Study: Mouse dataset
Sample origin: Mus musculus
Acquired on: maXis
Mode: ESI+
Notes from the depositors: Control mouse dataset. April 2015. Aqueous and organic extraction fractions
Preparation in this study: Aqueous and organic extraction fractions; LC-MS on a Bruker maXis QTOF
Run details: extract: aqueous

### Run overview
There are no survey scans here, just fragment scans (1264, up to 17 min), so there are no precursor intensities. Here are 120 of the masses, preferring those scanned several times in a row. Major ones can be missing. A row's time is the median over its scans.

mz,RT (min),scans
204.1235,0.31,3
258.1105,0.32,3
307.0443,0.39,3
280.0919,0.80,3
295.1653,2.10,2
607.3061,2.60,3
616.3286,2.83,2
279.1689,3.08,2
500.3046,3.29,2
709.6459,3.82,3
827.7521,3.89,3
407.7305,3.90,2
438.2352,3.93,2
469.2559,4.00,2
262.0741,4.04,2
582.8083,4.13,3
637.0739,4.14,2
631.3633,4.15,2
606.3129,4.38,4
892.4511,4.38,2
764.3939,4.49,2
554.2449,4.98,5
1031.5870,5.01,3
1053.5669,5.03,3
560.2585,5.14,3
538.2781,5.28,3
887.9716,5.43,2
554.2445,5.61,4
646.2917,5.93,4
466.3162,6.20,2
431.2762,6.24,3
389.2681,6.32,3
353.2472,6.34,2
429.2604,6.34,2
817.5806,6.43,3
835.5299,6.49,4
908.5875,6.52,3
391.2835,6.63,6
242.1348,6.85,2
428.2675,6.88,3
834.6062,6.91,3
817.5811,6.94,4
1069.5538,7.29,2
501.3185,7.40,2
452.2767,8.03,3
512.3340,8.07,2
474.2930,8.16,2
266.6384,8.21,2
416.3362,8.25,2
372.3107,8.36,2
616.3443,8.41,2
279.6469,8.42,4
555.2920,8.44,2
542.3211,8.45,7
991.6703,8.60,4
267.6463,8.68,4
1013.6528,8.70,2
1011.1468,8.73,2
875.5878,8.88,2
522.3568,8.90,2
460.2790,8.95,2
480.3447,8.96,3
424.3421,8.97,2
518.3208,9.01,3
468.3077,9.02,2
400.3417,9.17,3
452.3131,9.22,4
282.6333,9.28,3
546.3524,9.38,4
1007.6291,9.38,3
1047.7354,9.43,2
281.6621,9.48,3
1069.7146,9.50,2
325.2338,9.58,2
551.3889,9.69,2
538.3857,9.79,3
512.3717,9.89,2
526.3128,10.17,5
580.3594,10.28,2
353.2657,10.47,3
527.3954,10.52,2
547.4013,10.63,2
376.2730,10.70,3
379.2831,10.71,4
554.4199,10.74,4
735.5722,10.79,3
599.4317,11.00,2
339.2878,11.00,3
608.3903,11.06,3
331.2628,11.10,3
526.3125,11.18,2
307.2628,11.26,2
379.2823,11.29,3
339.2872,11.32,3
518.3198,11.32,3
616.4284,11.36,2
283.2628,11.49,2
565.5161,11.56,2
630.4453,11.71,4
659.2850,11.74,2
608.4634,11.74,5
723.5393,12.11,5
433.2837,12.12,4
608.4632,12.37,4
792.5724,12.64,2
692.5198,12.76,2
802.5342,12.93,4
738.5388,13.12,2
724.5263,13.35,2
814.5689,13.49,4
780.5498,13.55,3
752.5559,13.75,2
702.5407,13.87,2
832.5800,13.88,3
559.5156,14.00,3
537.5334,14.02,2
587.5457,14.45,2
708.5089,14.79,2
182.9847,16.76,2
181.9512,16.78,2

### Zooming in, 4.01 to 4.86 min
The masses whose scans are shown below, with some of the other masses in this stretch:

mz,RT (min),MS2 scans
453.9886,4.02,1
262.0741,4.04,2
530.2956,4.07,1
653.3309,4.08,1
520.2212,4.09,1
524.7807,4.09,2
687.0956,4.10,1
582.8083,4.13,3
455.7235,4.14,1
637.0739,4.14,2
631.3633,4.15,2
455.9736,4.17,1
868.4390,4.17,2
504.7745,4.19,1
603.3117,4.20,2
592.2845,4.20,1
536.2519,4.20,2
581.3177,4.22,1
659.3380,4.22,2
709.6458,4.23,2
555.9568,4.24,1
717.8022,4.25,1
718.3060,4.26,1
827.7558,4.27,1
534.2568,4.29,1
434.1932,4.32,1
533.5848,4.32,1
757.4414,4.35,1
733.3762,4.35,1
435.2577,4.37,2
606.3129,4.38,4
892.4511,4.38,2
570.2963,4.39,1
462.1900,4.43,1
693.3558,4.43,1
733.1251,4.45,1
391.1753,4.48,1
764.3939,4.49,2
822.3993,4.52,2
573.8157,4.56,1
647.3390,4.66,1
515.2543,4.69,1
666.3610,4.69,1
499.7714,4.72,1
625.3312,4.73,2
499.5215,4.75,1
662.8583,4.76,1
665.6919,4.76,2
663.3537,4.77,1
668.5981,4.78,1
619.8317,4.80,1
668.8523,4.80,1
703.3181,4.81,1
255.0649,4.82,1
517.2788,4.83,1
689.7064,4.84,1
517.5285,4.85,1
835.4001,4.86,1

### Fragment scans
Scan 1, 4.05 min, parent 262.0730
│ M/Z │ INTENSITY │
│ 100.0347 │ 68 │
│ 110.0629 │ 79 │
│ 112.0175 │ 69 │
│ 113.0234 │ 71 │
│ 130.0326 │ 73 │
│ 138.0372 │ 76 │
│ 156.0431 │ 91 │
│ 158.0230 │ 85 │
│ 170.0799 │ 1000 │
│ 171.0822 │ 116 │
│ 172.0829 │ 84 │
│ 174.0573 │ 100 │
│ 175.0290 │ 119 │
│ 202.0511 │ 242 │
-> Mass differences fit C2H4O2 to 202.0511. Fragments with one fitting formula: 113.0234 C5H5O3+. Tentative formulas, best first: C10H16NO5S+, score 0.47. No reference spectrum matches.

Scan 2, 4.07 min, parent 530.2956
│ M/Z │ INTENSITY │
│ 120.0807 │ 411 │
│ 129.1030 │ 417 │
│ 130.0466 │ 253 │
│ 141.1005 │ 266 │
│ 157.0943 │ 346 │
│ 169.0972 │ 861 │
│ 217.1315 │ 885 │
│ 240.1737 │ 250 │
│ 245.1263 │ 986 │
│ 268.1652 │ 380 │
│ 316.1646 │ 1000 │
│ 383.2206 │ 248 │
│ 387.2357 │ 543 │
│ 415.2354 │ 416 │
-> Fragments with one fitting formula: 129.1030 C6H13N2O+, 120.0807 C8H10N+. No formula scored well. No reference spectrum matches.

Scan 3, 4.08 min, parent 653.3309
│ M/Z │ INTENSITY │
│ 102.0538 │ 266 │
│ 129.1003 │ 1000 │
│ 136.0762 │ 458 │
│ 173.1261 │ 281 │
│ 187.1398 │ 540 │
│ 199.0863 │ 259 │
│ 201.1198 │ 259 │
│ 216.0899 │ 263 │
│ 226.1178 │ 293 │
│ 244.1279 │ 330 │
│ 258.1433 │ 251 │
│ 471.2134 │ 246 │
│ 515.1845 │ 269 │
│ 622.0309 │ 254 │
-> Fragments with one fitting formula: 136.0762 C8H10NO+, 102.0538 C4H8NO2+. No formula scored well. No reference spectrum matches.

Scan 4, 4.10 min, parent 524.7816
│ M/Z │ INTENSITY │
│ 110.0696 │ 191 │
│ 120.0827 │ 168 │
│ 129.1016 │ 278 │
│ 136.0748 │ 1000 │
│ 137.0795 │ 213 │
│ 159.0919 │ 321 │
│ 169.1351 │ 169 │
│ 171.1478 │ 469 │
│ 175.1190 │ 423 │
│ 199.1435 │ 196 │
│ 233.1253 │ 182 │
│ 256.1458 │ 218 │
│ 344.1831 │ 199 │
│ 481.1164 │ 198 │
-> No formula scored well. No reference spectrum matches.

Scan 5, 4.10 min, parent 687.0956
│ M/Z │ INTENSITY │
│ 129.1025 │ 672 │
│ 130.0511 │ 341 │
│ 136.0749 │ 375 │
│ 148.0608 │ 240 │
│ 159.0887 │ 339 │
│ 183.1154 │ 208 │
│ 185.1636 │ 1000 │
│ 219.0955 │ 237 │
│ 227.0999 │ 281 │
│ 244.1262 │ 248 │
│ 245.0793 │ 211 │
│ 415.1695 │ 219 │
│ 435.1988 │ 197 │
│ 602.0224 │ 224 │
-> No formula scored well. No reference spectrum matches.

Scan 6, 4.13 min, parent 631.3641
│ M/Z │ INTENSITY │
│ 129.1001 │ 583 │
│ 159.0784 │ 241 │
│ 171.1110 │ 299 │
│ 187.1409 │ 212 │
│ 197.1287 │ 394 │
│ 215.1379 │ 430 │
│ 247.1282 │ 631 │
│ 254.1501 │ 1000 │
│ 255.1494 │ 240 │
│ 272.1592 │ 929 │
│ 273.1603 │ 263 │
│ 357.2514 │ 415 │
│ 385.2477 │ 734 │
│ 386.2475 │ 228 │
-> Likely formula C28H50N6O10 ([M+H]+, ion C28H51N6O10+).
Peak assignments:
197.1287 = C10H17N2O2+
215.1379 = C10H19N2O3+
254.1501 = C12H20N3O3+
255.1494 = C16H19N2O+
272.1592 = C12H22N3O4+
386.2475 = C15H36N3O8+

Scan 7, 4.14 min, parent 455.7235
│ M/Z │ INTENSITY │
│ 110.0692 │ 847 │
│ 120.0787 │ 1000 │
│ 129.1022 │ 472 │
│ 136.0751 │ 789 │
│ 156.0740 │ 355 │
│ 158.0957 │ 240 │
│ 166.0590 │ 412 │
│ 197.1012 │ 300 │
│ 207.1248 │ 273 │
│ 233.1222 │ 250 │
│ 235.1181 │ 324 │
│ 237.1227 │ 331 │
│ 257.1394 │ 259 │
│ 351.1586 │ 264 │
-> Fragments with one fitting formula: 158.0957 C11H12N+. No formula scored well. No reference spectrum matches.

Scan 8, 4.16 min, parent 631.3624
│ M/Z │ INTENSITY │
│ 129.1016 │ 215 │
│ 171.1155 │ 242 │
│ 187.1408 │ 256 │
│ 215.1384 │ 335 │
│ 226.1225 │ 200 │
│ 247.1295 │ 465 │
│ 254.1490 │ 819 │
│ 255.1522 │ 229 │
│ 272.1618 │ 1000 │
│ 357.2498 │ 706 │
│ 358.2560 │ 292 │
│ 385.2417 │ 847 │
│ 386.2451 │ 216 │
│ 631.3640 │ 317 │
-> Likely formula C28H50N6O10 ([M+H]+, ion C28H51N6O10+).
Peak assignments:
129.1016 = C6H13N2O+
171.1155 = C13H15+
215.1384 = C10H19N2O3+
226.1225 = C15H16NO+
254.1490 = C12H20N3O3+
631.3640 = C28H51N6O10+ precursor

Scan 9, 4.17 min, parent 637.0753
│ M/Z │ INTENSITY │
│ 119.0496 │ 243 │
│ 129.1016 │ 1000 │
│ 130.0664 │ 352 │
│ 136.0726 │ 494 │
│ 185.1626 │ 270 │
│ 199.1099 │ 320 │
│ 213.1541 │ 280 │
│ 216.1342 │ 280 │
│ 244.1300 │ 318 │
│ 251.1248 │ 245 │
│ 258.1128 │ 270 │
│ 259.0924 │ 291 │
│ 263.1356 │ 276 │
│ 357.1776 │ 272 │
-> No formula scored well. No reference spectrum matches.

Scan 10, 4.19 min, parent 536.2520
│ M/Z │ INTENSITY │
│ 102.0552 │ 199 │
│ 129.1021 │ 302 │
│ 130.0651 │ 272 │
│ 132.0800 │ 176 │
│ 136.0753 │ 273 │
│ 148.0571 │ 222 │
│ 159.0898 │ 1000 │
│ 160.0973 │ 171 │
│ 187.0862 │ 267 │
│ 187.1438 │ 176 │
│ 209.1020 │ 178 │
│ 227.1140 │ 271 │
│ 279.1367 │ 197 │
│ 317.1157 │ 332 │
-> Fragments with one fitting formula: 130.0651 C9H8N+, 102.0552 C4H8NO2+. No formula scored well. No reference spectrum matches.

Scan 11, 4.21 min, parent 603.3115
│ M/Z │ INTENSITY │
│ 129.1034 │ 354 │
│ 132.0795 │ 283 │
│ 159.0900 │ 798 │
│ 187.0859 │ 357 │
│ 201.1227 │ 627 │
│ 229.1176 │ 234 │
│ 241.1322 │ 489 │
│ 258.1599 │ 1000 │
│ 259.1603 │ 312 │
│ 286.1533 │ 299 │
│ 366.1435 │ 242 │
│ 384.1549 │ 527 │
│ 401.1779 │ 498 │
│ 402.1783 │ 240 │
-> Likely formula C29H42N6O8 ([M+H]+, ion C29H43N6O8+).
Candidates for C29H42N6O8 [M+H]+, with the chance of each:
CCC(C)C(NC(=O)C(CC(=O)O)NC(=O)C(NC(=O)C(N)Cc1c[nH]c2ccccc12)C(C)C)C(=O)NC(C)C(=O)O (in silico) (0.08)
CC(C)CC(NC(=O)C(CC(=O)O)NC(=O)C(NC(=O)C(N)Cc1c[nH]c2ccccc12)C(C)C)C(=O)NC(C)C(=O)O (in silico) (0.07)
none of these (0.85)
Peak assignments:
132.0795 = C9H10N+
159.0900 = C10H11N2+
187.0859 = C11H11N2O+
201.1227 = C9H17N2O3+
241.1322 = C15H17N2O+
258.1599 = C15H20N3O+
286.1533 = C16H20N3O2+
366.1435 = C20H20N3O4+
384.1549 = C20H22N3O5+

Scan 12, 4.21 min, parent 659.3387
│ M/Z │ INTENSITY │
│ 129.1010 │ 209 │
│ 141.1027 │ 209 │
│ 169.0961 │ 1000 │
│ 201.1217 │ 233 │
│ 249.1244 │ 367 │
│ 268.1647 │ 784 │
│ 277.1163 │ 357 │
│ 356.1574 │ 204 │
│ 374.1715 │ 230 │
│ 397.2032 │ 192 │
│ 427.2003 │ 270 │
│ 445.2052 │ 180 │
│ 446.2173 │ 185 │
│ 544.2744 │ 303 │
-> Likely formula C32H46N6O9 ([M+H]+, ion C32H47N6O9+).
Candidates for C32H46N6O9 [M+H]+, with the chance of each:
CC(NC(=O)C1CCCN1C(=O)C(Cc1ccccc1)NC(=O)C(N)CCC(=O)O)C(=O)NC(C(=O)N1CCCC1C(=O)O)C(C)C (in silico) (0.22)
none of these (0.78)
Peak assignments:
129.1010 = C6H13N2O+
141.1027 = C7H13N2O+
169.0961 = C8H13N2O2+
201.1217 = C9H17N2O3+
268.1647 = C13H22N3O3+
446.2173 = C24H32NO7+
544.2744 = C27H38N5O7+

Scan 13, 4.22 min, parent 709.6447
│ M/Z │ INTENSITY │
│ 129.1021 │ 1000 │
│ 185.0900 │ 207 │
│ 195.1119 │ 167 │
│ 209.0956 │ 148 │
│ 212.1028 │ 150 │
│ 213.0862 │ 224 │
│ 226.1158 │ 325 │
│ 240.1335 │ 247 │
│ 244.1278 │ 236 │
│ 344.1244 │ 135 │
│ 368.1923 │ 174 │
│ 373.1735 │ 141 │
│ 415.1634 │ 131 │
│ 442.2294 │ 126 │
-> No formula scored well. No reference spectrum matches.

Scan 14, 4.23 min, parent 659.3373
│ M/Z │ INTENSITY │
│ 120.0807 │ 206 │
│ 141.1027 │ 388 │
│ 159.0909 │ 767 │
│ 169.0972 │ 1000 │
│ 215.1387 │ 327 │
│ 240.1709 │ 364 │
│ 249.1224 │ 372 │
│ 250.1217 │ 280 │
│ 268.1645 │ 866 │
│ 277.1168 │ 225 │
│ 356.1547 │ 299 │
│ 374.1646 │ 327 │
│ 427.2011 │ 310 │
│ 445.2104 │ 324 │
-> Likely formula C32H46N6O9 ([M+H]+, ion C32H47N6O9+).
Candidates for C32H46N6O9 [M+H]+, with the chance of each:
CC(NC(=O)C1CCCN1C(=O)C(Cc1ccccc1)NC(=O)C(N)CCC(=O)O)C(=O)NC(C(=O)N1CCCC1C(=O)O)C(C)C (in silico) (0.22)
none of these (0.78)
Peak assignments:
120.0807 = C8H10N+
141.1027 = C7H13N2O+
159.0909 = C10H11N2+
169.0972 = C8H13N2O2+
215.1387 = C10H19N2O3+
240.1709 = C12H22N3O2+
249.1224 = C13H17N2O3+
250.1217 = C17H16NO+
268.1645 = C13H22N3O3+
356.1547 = C14H22N5O6+
374.1646 = C14H24N5O7+
445.2104 = C22H29N4O6+

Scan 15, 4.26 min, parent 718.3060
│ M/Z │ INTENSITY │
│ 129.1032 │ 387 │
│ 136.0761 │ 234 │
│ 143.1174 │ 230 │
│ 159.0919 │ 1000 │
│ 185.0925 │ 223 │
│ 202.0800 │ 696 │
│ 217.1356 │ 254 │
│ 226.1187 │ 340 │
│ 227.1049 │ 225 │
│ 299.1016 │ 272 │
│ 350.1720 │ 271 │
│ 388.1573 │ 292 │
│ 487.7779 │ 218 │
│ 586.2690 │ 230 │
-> Fragments with one fitting formula: 136.0761 C8H10NO+, 129.1032 C6H13N2O+. No formula scored well. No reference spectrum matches.

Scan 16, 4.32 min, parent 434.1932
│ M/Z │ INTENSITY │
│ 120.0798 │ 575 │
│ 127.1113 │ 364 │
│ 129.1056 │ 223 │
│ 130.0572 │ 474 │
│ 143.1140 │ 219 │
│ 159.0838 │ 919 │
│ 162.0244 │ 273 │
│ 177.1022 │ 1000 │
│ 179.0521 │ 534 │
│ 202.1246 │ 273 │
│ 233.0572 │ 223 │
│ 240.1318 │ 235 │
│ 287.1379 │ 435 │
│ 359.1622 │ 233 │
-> Ion formula probably C17H34NNaO8P+. The call may need more than this one scan.
Peak assignments:
120.0798 = C8H10N+
127.1113 = C8H15O+
359.1622 = C17H28O6P+

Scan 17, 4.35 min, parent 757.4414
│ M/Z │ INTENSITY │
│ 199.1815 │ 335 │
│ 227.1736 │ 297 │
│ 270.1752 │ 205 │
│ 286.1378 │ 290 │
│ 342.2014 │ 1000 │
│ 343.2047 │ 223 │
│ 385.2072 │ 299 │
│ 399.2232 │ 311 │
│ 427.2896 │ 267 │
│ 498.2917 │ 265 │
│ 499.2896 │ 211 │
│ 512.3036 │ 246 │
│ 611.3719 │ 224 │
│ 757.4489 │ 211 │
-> No formula scored well. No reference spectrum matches.

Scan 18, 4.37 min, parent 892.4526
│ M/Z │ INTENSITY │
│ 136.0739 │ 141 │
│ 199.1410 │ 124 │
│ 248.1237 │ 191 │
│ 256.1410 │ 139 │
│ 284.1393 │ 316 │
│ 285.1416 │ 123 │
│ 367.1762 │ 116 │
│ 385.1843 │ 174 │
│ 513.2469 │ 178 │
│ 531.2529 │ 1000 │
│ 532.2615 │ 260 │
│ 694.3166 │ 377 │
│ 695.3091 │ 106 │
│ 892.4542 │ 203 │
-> [M+H]+ of C44H61N9O11; probably CC(C)C(N)C(=O)NC(C(=O)NC(Cc1ccc(O)cc1)C(=O)N1CCCC1C(=O)NC(Cc1c[nH]c2ccccc12)C(=O)NC(C(=O)NC(CCC(N)=O)C(=O)O)C(C)O)C(C)C or a near isomer.

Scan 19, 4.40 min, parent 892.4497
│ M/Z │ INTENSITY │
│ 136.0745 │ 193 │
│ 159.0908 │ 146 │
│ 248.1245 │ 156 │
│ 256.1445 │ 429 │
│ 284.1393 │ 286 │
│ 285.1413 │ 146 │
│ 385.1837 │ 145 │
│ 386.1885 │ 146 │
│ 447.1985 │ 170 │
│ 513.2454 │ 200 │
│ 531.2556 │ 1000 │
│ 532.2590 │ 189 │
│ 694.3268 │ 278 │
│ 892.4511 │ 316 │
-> Ion formula probably C44H62N9O11+.
Candidates for C44H61N9O11 [M+H]+, with the chance of each:
CC(C)C(N)C(=O)NC(C(=O)NC(Cc1ccc(O)cc1)C(=O)N1CCCC1C(=O)NC(Cc1c[nH]c2ccccc12)C(=O)NC(C(=O)NC(CCC(N)=O)C(=O)O)C(C)O)C(C)C (0.44)
CC(C)C(N)C(=O)NC(C(=O)NC(Cc1ccc(O)cc1)C(=O)N1CCCC1C(=O)NC(Cc1c[nH]c2ccccc12)C(=O)NC(C(=O)NC(CCC(=O)O)C(N)=O)C(C)O)C(C)C (in silico) (0.03)
none of these (0.53)
Peak assignments:
136.0745 = C8H10NO+
159.0908 = C10H11N2+
892.4511 = C44H62N9O11+ precursor

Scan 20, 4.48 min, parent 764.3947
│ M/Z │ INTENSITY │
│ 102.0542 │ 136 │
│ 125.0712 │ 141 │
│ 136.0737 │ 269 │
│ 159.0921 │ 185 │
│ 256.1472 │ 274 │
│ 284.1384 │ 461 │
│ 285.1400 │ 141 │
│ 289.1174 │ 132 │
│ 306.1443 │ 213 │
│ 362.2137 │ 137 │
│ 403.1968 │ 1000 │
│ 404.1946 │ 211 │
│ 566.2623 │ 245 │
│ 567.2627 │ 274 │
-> Ion formula probably C39H54N7O9+.
Candidates for C39H53N7O9 [M+H]+, with the chance of each:
CC(C)C(N)C(=O)NC(C(=O)NC(Cc1ccc(O)cc1)C(=O)N1CCCC1C(=O)NC(Cc1c[nH]c2ccccc12)C(=O)NC(C(=O)O)C(C)O)C(C)C (0.40)
none of these (0.60)
Peak assignments:
102.0542 = C4H8NO2+
125.0712 = C6H9N2O+
159.0921 = C10H11N2+
284.1384 = C16H18N3O2+
566.2623 = C29H36N5O7+

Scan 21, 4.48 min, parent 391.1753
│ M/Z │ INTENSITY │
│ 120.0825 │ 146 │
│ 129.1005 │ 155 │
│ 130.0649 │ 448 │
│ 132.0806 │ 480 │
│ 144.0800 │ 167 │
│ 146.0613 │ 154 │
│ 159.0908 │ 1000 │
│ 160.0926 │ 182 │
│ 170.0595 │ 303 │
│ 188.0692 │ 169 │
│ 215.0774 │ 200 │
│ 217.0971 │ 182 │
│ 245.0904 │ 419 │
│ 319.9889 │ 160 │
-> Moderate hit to H-trp-trp-oh, NC(Cc1c[nH]c2ccccc12)C(=O)NC(Cc1c[nH]c2ccccc12)C(=O)O; C22H22N4O3 as [M+H]+. The formula is firmer than the structure.
Peak assignments:
130.0649 = C9H8N+
132.0806 = C9H10N+
144.0800 = C10H10N+
159.0908 = C10H11N2+
170.0595 = C11H8NO+
188.0692 = C11H10NO2+
217.0971 = C12H13N2O2+
245.0904 = C13H13N2O3+

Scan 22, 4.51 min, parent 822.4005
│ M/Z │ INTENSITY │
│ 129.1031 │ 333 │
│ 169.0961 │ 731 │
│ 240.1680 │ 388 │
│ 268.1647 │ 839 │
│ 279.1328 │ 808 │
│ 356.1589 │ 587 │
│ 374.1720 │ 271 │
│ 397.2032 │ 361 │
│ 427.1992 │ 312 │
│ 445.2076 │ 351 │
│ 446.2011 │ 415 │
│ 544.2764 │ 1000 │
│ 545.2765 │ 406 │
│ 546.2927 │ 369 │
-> Likely formula C41H55N7O11 ([M+H]+, ion C41H56N7O11+). Class: Carboxylic acids and derivatives.
Peak assignments:
129.1031 = C6H13N2O+
169.0961 = C8H13N2O2+
268.1647 = C13H22N3O3+

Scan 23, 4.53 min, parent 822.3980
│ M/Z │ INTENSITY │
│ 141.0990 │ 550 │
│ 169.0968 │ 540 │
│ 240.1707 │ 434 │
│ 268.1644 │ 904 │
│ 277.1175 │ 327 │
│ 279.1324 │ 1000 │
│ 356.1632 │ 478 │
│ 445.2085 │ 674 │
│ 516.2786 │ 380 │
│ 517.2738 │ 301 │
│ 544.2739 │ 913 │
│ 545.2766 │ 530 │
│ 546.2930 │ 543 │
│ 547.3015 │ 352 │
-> Likely formula C41H55N7O11 ([M+H]+, ion C41H56N7O11+). Class: Carboxylic acids and derivatives.
Peak assignments:
169.0968 = C8H13N2O2+
240.1707 = C12H22N3O2+
268.1644 = C13H22N3O3+

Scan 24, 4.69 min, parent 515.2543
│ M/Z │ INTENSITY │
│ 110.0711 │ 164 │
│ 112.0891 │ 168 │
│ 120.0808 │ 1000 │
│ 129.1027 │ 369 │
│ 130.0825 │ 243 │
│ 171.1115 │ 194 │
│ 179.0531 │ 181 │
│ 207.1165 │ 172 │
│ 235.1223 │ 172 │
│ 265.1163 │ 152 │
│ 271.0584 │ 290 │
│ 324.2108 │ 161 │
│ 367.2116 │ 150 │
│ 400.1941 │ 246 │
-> Fragments with one fitting formula: 129.1027 C6H13N2O+, 120.0808 C8H10N+. No formula scored well. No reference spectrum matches.

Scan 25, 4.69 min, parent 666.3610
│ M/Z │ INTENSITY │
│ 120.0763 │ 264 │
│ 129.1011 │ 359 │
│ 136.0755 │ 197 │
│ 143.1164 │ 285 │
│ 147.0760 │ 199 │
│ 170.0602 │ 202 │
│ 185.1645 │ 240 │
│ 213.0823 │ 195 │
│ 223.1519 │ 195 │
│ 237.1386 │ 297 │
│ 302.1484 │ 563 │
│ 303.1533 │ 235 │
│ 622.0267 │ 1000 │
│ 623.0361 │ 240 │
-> No formula scored well. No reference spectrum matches.

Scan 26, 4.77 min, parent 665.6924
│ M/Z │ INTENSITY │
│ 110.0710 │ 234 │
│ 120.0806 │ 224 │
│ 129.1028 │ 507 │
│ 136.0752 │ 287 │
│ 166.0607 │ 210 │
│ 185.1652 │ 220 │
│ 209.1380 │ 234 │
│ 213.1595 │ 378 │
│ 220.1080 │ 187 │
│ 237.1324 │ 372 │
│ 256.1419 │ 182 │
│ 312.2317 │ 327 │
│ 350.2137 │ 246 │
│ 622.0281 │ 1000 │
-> Fragments with one fitting formula: 129.1028 C6H13N2O+, 120.0806 C8H10N+. No formula scored well. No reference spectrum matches.

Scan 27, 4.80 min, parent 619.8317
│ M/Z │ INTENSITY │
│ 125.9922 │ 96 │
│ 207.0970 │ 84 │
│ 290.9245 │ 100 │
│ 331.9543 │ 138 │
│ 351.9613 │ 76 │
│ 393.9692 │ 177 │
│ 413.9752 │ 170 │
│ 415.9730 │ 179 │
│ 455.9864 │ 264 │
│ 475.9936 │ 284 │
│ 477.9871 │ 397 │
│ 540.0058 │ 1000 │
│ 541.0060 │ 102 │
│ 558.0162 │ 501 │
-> Reads as inorganic or metal-containing ion.

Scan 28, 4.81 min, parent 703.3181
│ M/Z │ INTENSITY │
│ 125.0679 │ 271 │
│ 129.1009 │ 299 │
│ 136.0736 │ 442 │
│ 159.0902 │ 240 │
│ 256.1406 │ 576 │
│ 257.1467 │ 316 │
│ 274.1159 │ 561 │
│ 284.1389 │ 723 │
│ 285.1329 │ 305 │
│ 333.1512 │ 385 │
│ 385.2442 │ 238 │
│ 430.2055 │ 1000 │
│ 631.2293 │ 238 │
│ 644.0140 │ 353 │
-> Ion formula probably C35H43N8O8+.
Candidates for C35H42N8O8 [M+H]+, with the chance of each:
NC(=O)CCC(NC(=O)C(Cc1c[nH]c2ccccc12)NC(=O)C1CCCN1C(=O)C(Cc1c[nH]c2ccccc12)NC(=O)C(N)CO)C(=O)O (0.21)
none of these (0.79)
Peak assignments:
129.1009 = C6H13N2O+
159.0902 = C10H11N2+
256.1406 = C10H18N5O3+
284.1389 = C16H18N3O2+

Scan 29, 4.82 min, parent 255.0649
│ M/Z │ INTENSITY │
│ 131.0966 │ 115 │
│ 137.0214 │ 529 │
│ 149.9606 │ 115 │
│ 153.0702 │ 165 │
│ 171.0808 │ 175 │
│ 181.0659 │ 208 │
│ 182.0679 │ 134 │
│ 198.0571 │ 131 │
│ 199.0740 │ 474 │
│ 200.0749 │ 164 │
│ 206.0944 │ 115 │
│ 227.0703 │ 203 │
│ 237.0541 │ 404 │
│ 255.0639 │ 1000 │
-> Tentatively Hispidol, O=C1C(=Cc2ccc(O)cc2)Oc2cc(O)ccc21 or a related isomer (C15H10O4, [M+H]+).

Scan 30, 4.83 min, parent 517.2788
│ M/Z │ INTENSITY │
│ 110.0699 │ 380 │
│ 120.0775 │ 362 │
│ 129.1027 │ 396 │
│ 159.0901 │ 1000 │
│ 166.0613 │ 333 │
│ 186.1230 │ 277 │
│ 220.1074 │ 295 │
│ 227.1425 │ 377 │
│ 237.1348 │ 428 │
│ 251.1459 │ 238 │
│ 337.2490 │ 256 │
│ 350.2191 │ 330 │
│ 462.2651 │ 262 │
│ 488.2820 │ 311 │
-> Fragments with one fitting formula: 129.1027 C6H13N2O+. No formula scored well. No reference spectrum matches.

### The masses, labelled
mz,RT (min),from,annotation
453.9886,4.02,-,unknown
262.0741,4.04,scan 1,unknown
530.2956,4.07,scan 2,unknown
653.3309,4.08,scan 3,unknown
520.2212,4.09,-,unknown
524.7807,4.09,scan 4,unknown
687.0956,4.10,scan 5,unknown
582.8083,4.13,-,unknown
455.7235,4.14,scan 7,unknown
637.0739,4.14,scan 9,unknown
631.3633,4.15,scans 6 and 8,probably C28H50N6O10 [M+H]+
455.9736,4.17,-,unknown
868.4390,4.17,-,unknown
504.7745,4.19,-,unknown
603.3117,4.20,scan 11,probably C29H42N6O8 [M+H]+
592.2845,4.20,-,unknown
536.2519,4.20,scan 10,unknown
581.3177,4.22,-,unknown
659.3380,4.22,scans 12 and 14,probably C32H46N6O9 [M+H]+
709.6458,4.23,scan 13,unknown
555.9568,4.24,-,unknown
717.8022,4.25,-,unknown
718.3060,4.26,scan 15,unknown
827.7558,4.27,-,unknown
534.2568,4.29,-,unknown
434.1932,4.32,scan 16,tentatively C17H34NNaO8P+
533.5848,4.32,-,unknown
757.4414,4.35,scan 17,unknown
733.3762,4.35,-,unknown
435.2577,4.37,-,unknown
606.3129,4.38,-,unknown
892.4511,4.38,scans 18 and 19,"likely CC(C)C(N)C(=O)NC(C(=O)NC(Cc1ccc(O)cc1)C(=O)N1CCCC1C(=O)NC(Cc1c[nH]c2ccccc12)C(=O)NC(C(=O)NC(CCC(N)=O)C(=O)O)C(C)O)C(C)C or an isomer, C44H61N9O11 [M+H]+"
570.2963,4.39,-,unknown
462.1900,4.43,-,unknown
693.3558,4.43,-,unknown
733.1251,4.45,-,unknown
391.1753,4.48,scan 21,"tentatively H-trp-trp-oh or an isomer, C22H22N4O3 [M+H]+"
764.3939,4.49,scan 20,tentatively C39H54N7O9+
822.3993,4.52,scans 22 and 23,probably C41H55N7O11 [M+H]+
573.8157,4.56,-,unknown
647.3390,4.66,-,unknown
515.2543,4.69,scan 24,unknown
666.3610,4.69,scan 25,unknown
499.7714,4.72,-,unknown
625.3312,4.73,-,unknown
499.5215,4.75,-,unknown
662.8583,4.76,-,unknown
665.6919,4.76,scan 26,unknown
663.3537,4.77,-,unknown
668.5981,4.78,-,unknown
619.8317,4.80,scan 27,probably an inorganic or metal-containing ion
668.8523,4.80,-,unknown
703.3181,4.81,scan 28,tentatively C35H43N8O8+
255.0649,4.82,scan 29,"tentatively Hispidol or an isomer, C15H10O4 [M+H]+"
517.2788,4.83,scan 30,unknown
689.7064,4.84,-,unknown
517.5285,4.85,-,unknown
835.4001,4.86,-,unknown